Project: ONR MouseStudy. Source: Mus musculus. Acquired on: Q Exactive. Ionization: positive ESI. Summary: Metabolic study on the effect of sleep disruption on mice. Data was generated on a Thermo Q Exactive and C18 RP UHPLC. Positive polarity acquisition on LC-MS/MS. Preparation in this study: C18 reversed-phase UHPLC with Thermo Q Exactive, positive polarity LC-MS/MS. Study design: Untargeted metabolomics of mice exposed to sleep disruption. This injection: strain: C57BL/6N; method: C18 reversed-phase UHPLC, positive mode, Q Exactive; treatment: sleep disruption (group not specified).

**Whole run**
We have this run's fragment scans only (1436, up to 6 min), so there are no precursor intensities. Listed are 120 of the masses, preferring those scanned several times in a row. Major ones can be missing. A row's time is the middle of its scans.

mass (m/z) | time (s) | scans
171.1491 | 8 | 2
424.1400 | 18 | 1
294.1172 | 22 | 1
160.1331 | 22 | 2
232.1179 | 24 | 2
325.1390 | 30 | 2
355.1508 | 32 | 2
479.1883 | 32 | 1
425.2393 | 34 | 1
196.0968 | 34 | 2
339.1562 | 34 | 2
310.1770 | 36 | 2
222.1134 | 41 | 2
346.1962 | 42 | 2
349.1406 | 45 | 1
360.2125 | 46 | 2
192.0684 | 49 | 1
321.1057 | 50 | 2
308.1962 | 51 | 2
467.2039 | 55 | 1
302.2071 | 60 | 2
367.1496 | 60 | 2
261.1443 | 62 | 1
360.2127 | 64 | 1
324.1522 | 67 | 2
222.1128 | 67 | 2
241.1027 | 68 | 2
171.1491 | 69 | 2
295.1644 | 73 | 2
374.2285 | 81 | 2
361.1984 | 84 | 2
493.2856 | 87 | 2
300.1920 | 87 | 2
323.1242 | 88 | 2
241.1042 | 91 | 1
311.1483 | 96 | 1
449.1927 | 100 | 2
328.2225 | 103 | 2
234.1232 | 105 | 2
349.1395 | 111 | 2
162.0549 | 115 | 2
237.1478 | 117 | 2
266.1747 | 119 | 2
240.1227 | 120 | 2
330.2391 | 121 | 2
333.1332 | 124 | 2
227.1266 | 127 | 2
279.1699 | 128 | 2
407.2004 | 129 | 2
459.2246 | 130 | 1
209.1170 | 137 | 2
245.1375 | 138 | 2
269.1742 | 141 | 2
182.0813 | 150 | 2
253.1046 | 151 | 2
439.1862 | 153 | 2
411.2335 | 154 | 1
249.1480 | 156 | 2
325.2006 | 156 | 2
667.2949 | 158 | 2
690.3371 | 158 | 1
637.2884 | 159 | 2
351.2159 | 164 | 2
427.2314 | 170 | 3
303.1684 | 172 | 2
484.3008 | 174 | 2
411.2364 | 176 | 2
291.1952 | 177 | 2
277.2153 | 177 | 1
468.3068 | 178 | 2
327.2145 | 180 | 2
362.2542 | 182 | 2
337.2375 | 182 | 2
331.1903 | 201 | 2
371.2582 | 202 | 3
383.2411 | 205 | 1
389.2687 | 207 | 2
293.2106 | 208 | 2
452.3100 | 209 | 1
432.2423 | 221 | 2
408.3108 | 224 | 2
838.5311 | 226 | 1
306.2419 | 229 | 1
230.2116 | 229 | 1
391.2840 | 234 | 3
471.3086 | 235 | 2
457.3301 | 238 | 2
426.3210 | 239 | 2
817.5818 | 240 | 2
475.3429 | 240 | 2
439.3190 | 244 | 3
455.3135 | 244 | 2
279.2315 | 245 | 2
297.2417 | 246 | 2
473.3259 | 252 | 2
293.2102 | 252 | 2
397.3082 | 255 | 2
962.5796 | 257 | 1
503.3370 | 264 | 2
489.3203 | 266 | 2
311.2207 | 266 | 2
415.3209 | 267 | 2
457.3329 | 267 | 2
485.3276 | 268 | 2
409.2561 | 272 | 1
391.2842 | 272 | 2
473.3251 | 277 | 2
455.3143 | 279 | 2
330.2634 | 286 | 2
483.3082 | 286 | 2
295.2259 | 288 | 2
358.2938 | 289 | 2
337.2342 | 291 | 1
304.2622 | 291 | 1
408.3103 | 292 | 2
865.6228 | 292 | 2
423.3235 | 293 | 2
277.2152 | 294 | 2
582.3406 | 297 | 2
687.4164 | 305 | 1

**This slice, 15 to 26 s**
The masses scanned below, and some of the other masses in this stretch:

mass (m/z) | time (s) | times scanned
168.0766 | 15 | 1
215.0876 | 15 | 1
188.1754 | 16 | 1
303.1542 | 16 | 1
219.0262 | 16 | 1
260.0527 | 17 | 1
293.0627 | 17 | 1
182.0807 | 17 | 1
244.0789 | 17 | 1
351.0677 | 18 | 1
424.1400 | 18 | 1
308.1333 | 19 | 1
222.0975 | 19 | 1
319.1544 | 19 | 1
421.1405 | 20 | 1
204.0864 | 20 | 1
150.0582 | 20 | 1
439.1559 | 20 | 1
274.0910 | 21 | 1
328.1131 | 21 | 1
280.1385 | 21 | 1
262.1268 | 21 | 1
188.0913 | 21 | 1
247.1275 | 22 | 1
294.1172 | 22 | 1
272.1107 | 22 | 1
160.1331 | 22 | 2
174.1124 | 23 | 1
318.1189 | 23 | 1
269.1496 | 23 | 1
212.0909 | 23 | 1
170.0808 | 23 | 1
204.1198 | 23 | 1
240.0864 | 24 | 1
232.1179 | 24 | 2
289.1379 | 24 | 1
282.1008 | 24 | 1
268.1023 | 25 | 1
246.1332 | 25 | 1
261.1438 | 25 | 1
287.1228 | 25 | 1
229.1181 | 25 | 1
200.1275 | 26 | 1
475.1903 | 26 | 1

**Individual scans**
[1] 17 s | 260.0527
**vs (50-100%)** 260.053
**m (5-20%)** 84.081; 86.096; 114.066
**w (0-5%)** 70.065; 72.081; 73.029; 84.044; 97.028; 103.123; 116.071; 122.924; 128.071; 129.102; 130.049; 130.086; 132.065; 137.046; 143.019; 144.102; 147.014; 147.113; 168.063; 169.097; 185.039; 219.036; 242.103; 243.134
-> [M+K]+ of C8H15NO6; a weak lead is N-acetylglucosamine, CC(=O)NC1C(O)OC(CO)C(O)C1O or something close to it. Another ion of the same compound would help confirm this.
Fragment ions: 70.065: C4H8N+ loss of C4H7KO6; 72.081: C4H10N+ loss of C4H5KO6; 73.029: C3H5O2+ loss of C5H10KNO4; 84.044: C4H6NO+ loss of C4H9KO5; 84.081: C5H10N+ loss of C3H5KO6; 86.096: C5H12N+ loss of C3H3KO6; 97.028: C5H5O2+; 116.071: C5H10NO2+ loss of C3H5KO4; 128.071: C6H10NO2+ loss of C2H5KO4; 130.049: C5H8NO3+ loss of C3H7KO3; 130.086: C6H12NO2+ loss of C2H3KO4; 132.065: C5H10NO3+ loss of C3H5KO3; 260.053: C8H15KNO6+ (precursor)

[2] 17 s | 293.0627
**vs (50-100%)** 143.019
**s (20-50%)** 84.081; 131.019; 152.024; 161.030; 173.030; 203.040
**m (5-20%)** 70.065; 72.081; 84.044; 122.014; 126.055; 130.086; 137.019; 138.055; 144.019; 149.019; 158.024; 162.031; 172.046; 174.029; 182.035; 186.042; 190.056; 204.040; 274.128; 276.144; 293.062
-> By mass alone: 130.086 C6H12NO2+, 126.055 C6H8NO2+, 84.081 C5H10N+, 84.044 C4H6NO+, 72.081 C4H10N+, 70.065 C4H8N+.

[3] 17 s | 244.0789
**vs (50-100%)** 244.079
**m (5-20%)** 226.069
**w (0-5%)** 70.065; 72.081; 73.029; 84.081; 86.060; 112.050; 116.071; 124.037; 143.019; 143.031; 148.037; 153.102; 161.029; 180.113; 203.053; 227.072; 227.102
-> Comes out with scan 1, and together they fit one molecule, C8H15NO6, as [M+K]+ there and [M+Na]+ here. [M+Na]+ of C8H15NO6; a weak lead is N-acetylglucosamine, CC(=O)NC1C(O)OC(CO)C(O)C1O or something close to it. Class: Organooxygen compounds.
Candidates for C8H15NO6 [M+Na]+, with the chance of each: N-acetylglucosamine, CC(=O)NC1C(O)OC(CO)C(O)C1O: 0.35; N-Acetyl-D-Mannosamine, CC(=O)NC(C=O)C(O)C(O)C(O)CO: 0.12; other: 0.53
Fragment ions: 70.065: C4H8N+ loss of C4H7NaO6; 72.081: C4H10N+ loss of C4H5NaO6; 73.029: C3H5O2+ loss of C5H10NNaO4; 84.081: C5H10N+ loss of C3H5NaO6; 86.060: C4H8NO+ loss of C4H7NaO5; 116.071: C5H10NO2+ loss of C3H5NaO4; 124.037: C4H7NNaO2+ loss of C4H8O4; 143.031: C4H8NaO4+ loss of C4H7NO2; 203.053: C6H12NaO6+ loss of C2H3N; 226.069: C8H13NNaO5+ loss of H2O; 244.079: C8H15NNaO6+ (precursor)

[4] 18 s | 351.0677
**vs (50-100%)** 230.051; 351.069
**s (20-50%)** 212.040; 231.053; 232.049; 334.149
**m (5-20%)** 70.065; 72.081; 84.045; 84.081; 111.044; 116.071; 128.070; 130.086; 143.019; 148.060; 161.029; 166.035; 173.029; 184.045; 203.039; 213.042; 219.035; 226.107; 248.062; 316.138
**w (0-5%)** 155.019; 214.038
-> By mass alone: 116.071 C5H10NO2+, 84.081 C5H10N+, 84.045 C4H6NO+, 72.081 C4H10N+, 70.065 C4H8N+.

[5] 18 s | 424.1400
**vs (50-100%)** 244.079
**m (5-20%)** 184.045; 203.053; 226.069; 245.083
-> Tentative composition C14H27NNaO12+. Another ion of the same compound would help confirm this.
Fragment ions: 184.045: C4H10NO7+; 203.053: C6H12NaO6+; 226.069: C8H13NNaO5+ loss of C6H14O7; 244.079: C8H15NNaO6+ loss of C6H12O6

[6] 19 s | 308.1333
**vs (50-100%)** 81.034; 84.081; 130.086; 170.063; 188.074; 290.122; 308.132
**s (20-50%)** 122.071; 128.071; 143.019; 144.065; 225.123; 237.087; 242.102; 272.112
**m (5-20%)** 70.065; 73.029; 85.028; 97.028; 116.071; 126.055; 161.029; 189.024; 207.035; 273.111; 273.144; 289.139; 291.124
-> C12H22NO8+; most likely C12H21NO8 as [M+H]+. No structure assigned. Class: Carboxylic acids and derivatives. This scan alone may not settle the call.
Candidates for C12H21NO8 [M+H]+, with the chance of each: CC(C)CC(NC(=O)C1OC(O)C(O)C(O)C1O)C(=O)O (in silico): 0.11; other: 0.89
Fragment ions: 70.065: C4H8N+; 73.029: C3H5O2+; 81.034: C5H5O+; 84.081: C5H10N+; 85.028: C4H5O2+; 97.028: C5H5O2+; 116.071: C5H10NO2+ loss of C7H12O6; 126.055: C6H8NO2+ loss of C6H14O6; 128.071: C6H10NO2+ loss of C6H12O6; 130.086: C6H12NO2+ loss of C6H10O6; 144.065: C6H10NO3+ loss of C6H12O5; 242.102: C11H16NO5+; 272.112: C12H18NO6+ loss of 2 H2O; 290.122: C12H20NO7+ loss of H2O; 308.132: C12H22NO8+ (precursor)

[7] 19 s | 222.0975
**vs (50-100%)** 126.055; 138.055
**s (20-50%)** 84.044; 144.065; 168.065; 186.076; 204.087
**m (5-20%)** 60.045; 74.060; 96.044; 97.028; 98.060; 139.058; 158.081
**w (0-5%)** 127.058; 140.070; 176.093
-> Appears at about the same time as scan 1, and the two masses fit one molecule, C8H15NO6, as [M+K]+ there and [M+H]+ here. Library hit: N-acetylglucosamine; C8H15NO6; [M+H]+; CC(O)=NC1C(O)OC(CO)C(O)C1O. Ambiguous: N-Acetyl-D-Mannosamine (CC(=O)NC(C=O)C(O)C(O)C(O)CO) fits too.
Fragment ions: 60.045: C2H6NO+ loss of C6H10O5; 84.044: C4H6NO+ loss of C4H10O5; 96.044: C5H6NO+; 97.028: C5H5O2+; 98.060: C5H8NO+ loss of C3H8O5; 126.055: C6H8NO2+; 138.055: C7H8NO2+; 144.065: C6H10NO3+ loss of C2H6O3; 168.065: C8H10NO3+ loss of 3 H2O; 186.076: C8H12NO4+ loss of 2 H2O; 204.087: C8H14NO5+ loss of H2O

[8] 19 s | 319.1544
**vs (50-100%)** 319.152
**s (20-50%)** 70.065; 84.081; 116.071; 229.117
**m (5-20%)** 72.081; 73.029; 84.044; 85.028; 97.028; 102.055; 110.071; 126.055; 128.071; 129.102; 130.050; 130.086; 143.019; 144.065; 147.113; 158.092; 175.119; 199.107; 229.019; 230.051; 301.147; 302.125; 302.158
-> Formula candidates: C11H23N6O3S+ 0.80. Top candidate: [M+H]+ of C11H22N6O3S. Under C11H23N6O3S+: assigned ions: 199.107 C9H15N2O3+, 175.119 C6H15N4O2+, 158.092 C6H12N3O2+, 147.113 C6H15N2O2+, 144.065 C6H10NO3+, 130.086 C6H12NO2+, 130.050 C5H8NO3+, 129.102 C6H13N2O+, 128.071 C6H10NO2+, 126.055 C6H8NO2+, 116.071 C5H10NO2+, 110.071 C5H8N3+, 102.055 C4H8NO2+, 97.028 C5H5O2+, 85.028 C4H5O2+, 84.081 C5H10N+, 84.044 C4H6NO+, 73.029 C3H5O2+, 72.081 C4H10N+, 70.065 C4H8N+.

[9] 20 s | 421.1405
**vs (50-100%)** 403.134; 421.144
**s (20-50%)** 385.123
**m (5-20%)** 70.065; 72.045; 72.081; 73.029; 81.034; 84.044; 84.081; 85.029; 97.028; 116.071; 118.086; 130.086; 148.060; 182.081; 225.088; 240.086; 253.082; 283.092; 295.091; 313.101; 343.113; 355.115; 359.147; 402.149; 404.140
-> By mass alone: 130.086 C6H12NO2+, 118.086 C5H12NO2+, 116.071 C5H10NO2+, 97.028 C5H5O2+, 85.029 C4H5O2+, 84.081 C5H10N+, 84.044 C4H6NO+, 81.034 C5H5O+, 73.029 C3H5O2+, 72.081 C4H10N+, 72.045 C3H6NO+, 70.065 C4H8N+.

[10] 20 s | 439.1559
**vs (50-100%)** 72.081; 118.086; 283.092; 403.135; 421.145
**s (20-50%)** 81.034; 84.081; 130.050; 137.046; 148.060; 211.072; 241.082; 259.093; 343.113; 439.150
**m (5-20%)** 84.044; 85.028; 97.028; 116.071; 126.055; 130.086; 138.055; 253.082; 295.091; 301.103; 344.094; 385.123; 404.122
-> Tentative composition C16H27N2O12+.
Fragment ions: 72.081: C4H10N+; 81.034: C5H5O+; 84.044: C4H6NO+; 84.081: C5H10N+; 85.028: C4H5O2+; 97.028: C5H5O2+; 116.071: C5H10NO2+; 118.086: C5H12NO2+; 126.055: C6H8NO2+; 130.050: C5H8NO3+; 130.086: C6H12NO2+; 138.055: C7H8NO2+; 148.060: C5H10NO4+; 211.072: C9H11N2O4+; 241.082: C10H13N2O5+ loss of C6H14O7; 259.093: C10H15N2O6+ loss of C6H12O6; 295.091: C13H15N2O6+; 301.103: C12H17N2O7+ loss of C4H10O5; 343.113: C14H19N2O8+; 385.123: C16H21N2O9+ loss of 3 H2O; 403.135: C16H23N2O10+ loss of 2 H2O; 421.145: C16H25N2O11+ loss of H2O

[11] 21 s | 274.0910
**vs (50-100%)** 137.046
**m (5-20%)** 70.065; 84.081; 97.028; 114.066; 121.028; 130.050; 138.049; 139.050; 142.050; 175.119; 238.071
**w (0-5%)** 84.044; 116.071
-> Tentative composition C9H17NNaO7+. Another ion of the same compound would help confirm this.

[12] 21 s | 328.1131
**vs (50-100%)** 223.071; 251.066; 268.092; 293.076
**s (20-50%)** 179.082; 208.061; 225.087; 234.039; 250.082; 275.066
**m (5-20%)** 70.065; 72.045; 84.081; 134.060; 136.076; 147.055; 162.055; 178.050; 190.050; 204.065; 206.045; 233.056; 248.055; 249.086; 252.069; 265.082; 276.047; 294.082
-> Likely metal adduct ion.

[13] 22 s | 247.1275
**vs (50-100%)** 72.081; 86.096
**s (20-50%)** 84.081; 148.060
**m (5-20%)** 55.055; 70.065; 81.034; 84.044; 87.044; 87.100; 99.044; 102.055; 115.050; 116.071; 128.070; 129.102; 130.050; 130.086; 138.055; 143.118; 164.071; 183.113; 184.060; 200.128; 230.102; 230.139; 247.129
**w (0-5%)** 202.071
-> C10H19N2O5+; most likely C10H18N2O5 as [M+H]+. No structure assigned. Class: Carboxylic acids and derivatives.
Candidates for C10H18N2O5 [M+H]+, with the chance of each: Ile-Asp, CCC(C)C(N)C(=O)NC(CC(=O)O)C(=O)O: 0.13; Leu-Asp, CC(C)CC(N)C(=O)NC(CC(=O)O)C(=O)O: 0.11; Asp-Ile, CCC(C)C(NC(=O)C(N)CC(=O)O)C(=O)O: 0.07; other: 0.69
Fragment ions: 55.055: C4H7+ loss of C6H12N2O5; 70.065: C4H8N+ loss of C6H11NO5; 72.081: C4H10N+ loss of C6H9NO5; 81.034: C5H5O+ loss of C5H14N2O4; 84.044: C4H6NO+ loss of C6H13NO4; 84.081: C5H10N+ loss of C5H9NO5; 86.096: C5H12N+ loss of C5H7NO5; 87.044: C4H7O2+ loss of C6H12N2O3; 99.044: C5H7O2+ loss of C5H12N2O3; 102.055: C4H8NO2+ loss of C6H11NO3; 115.050: C4H7N2O2+ loss of C6H12O3; 116.071: C5H10NO2+ loss of C5H9NO3; 128.070: C6H10NO2+ loss of C4H9NO3; 129.102: C6H13N2O+ loss of C4H6O4; 130.050: C5H8NO3+ loss of C5H11NO2; 130.086: C6H12NO2+ loss of C4H7NO3; 138.055: C7H8NO2+; 143.118: C7H15N2O+ loss of C3H4O4; 148.060: C5H10NO4+ loss of C5H9NO; 164.071: C9H10NO2+; 183.113: C9H15N2O2+ loss of CH2O2 + H2O; 184.060: C8H10NO4+; 202.071: C8H12NO5+ loss of C2H7N; 230.102: C10H16NO5+ loss of NH3; 247.129: C10H19N2O5+ (precursor)

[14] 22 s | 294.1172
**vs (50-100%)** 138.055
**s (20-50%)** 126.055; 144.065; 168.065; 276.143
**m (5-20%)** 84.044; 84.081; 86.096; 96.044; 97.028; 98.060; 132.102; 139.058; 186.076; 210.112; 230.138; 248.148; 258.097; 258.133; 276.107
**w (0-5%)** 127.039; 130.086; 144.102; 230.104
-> Tentatively N-Acetylmuramic Acid, CC(=O)NC1C(O)OC(CO)C(O)C1OC(C)C(=O)O (C11H19NO8, [M+H]+).
Candidates for C11H19NO8 [M+H]+, with the chance of each: N-Acetylmuramic Acid, CC(=O)NC1C(O)OC(CO)C(O)C1OC(C)C(=O)O: 0.68; other: 0.32
Fragment ions: 84.044: C4H6NO+; 84.081: C5H10N+; 86.096: C5H12N+; 96.044: C5H6NO+ loss of C6H14O7; 97.028: C5H5O2+ loss of C6H15NO6; 98.060: C5H8NO+ loss of C6H12O7; 126.055: C6H8NO2+ loss of C5H12O6; 127.039: C6H7O3+ loss of C5H13NO5; 130.086: C6H12NO2+ loss of C5H8O6; 132.102: C6H14NO2+ loss of C5H6O6; 138.055: C7H8NO2+; 144.065: C6H10NO3+ loss of C5H10O5; 144.102: C7H14NO2+ loss of C4H6O6; 168.065: C8H10NO3+; 186.076: C8H12NO4+ loss of C3H8O4; 258.097: C11H16NO6+ loss of 2 H2O; 276.107: C11H18NO7+ loss of H2O

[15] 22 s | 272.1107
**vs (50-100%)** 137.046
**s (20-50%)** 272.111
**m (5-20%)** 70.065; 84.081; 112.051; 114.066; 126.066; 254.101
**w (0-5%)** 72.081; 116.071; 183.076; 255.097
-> Tentative composition C10H19NNaO6+. Another ion of the same compound would help confirm this.

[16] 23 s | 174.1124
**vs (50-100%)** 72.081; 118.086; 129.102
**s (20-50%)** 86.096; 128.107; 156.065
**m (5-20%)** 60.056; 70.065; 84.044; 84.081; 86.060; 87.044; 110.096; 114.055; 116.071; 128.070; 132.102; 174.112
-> C8H16NO3+; most likely C8H15NO3 as [M+H]+. No structure assigned. Class: Carboxylic acids and derivatives.
Fragment ions: 70.065: C4H8N+ loss of C4H8O3; 72.081: C4H10N+ loss of C4H6O3; 84.044: C4H6NO+ loss of C4H10O2; 84.081: C5H10N+ loss of C3H6O3; 86.060: C4H8NO+ loss of C4H8O2; 86.096: C5H12N+ loss of C3H4O3; 87.044: C4H7O2+ loss of C4H9NO; 110.096: C7H12N+ loss of CH2O2 + H2O; 114.055: C5H8NO2+ loss of C3H8O; 116.071: C5H10NO2+ loss of C3H6O; 118.086: C5H12NO2+ loss of C3H4O; 128.070: C6H10NO2+ loss of C2H6O; 128.107: C7H14NO+ loss of CH2O2; 132.102: C6H14NO2+ loss of C2H2O; 174.112: C8H16NO3+ (precursor)

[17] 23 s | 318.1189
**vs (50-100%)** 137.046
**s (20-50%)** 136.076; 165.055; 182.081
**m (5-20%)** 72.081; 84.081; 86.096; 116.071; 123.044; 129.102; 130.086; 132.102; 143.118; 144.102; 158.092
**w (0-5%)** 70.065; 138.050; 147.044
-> Formula candidates: C14H24NO3S2+ 0.21; C14H16N5O4+ 0.18. By mass alone: 158.092 C6H12N3O2+, 130.086 C6H12NO2+, 116.071 C5H10NO2+, 86.096 C5H12N+, 84.081 C5H10N+, 72.081 C4H10N+.

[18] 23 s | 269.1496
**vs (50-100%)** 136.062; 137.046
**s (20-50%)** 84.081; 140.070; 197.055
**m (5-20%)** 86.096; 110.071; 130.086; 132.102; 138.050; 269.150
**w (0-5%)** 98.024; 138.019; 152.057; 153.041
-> By mass alone: 136.062 C5H6N5+, 132.102 C6H14NO2+, 130.086 C6H12NO2+, 110.071 C5H8N3+, 86.096 C5H12N+, 84.081 C5H10N+.

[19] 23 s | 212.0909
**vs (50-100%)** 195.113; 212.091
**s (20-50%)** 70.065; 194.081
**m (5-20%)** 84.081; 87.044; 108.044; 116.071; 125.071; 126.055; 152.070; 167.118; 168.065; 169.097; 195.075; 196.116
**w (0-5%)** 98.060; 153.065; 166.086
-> Ion formula C10H14NO4+; adduct and structure open.

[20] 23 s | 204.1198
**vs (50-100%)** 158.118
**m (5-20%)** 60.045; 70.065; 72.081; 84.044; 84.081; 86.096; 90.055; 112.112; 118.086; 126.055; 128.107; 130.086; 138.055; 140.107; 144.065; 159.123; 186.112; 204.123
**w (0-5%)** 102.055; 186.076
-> By mass alone: 144.065 C6H10NO3+, 130.086 C6H12NO2+.

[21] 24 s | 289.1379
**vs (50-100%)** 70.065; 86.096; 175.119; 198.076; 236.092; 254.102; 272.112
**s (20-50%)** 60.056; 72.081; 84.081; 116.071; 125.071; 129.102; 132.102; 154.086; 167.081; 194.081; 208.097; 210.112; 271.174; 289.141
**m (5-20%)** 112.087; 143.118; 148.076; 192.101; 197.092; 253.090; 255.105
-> C12H21N2O6+; most likely C12H20N2O6 as [M+H]+. No structure assigned.
Fragment ions: 70.065: C4H8N+; 72.081: C4H10N+; 84.081: C5H10N+; 86.096: C5H12N+; 116.071: C5H10NO2+ loss of C7H11NO4; 125.071: C6H9N2O+ loss of C6H12O5; 129.102: C6H13N2O+ loss of C6H8O5; 132.102: C6H14NO2+ loss of C6H7NO4; 143.118: C7H15N2O+ loss of C5H6O5; 148.076: C9H10NO+; 154.086: C8H12NO2+ loss of C4H9NO4; 167.081: C8H11N2O2+ loss of C4H10O4; 192.101: C11H14NO2+; 194.081: C10H12NO3+; 197.092: C9H13N2O3+ loss of C3H8O3; 198.076: C9H12NO4+ loss of C3H9NO2; 208.097: C11H14NO3+; 210.112: C11H16NO3+ loss of CH5NO3; 236.092: C12H14NO4+ loss of 2 H2O + NH3; 254.102: C12H16NO5+ loss of H2O + NH3; 272.112: C12H18NO6+ loss of NH3; 289.141: C12H21N2O6+ (precursor)

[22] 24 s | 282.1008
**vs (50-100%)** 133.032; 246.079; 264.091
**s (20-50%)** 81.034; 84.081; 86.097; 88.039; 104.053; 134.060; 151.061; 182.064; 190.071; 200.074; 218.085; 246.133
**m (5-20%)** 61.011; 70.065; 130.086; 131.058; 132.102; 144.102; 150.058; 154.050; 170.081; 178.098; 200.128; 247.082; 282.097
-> Formula candidates: C10H20NO6S+ 0.46. Neutral losses: H2O to 264.091, 2 H2O to 246.079, CH2O2 + H2O to 218.085, C5H8O4 to 150.058. By mass alone: 151.061 C6H7N4O+, 144.102 C7H14NO2+, 132.102 C6H14NO2+, 130.086 C6H12NO2+, 88.039 C3H6NO2+, 86.097 C5H12N+, 84.081 C5H10N+, 81.034 C5H5O+, 70.065 C4H8N+.

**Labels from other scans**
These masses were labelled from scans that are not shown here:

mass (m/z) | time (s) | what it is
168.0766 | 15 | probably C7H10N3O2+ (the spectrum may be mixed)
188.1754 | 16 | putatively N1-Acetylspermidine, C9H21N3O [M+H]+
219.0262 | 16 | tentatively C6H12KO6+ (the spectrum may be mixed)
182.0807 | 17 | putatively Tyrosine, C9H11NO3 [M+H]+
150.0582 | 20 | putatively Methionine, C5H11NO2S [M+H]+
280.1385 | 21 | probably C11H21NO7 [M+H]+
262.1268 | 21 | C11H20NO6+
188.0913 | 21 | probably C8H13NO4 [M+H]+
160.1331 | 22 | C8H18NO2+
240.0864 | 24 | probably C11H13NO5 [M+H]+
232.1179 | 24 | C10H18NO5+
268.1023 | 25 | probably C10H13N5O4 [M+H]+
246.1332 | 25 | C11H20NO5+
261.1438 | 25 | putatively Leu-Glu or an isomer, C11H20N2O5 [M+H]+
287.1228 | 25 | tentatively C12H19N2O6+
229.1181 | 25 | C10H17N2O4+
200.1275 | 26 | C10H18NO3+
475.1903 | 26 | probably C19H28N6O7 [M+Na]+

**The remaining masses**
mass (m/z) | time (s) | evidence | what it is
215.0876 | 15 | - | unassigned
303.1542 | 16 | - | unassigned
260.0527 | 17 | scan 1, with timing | probably [M+K]+ of the molecule that gives 222.0975 (putatively N-acetylglucosamine or an isomer)
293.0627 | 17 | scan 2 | unassigned
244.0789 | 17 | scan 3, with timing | probably [M+Na]+ of the molecule that gives 222.0975 (putatively N-acetylglucosamine or an isomer)
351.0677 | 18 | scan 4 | unassigned
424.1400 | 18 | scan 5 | tentatively C14H27NNaO12+
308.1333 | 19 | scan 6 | probably C12H21NO8 [M+H]+
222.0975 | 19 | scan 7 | putatively N-acetylglucosamine or an isomer, C8H15NO6 [M+H]+
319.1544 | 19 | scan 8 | unassigned
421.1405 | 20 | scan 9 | unassigned
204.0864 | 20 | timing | probably [M+H-H2O]+ of the molecule that gives 222.0975 (putatively N-acetylglucosamine or an isomer)
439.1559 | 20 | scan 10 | tentatively C16H27N2O12+
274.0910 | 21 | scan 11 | tentatively C9H17NNaO7+
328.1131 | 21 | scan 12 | probably a metal adduct ion
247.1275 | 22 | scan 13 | probably C10H18N2O5 [M+H]+
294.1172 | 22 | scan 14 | tentatively N-Acetylmuramic Acid, C11H19NO8 [M+H]+
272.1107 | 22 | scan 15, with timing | tentatively C10H19NNaO6+, though it may just be [M+H-NH3]+ of the molecule that gives 289.1379 (C12H20N2O6)
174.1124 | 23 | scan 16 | probably C8H15NO3 [M+H]+
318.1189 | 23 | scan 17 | unassigned
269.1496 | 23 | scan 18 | unassigned
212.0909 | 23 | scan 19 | probably C10H14NO4+
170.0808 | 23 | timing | probably [M+H-H2O]+ of the molecule that gives 188.0913 (C8H13NO4)
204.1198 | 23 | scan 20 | unassigned
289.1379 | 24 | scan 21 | probably C12H20N2O6 [M+H]+
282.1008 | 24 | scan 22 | unassigned

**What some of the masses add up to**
- At 19 s, 4 masses probably come from one molecule, putatively N-acetylglucosamine or an isomer (C8H15NO6): 222.0975 [M+H]+, 244.0789 [M+Na]+, 260.0527 [M+K]+ and 204.0864 [M+H-H2O]+.
- At 21 s, 2 masses probably come from one molecule, C8H13NO4: 188.0913 [M+H]+ and 170.0808 [M+H-H2O]+.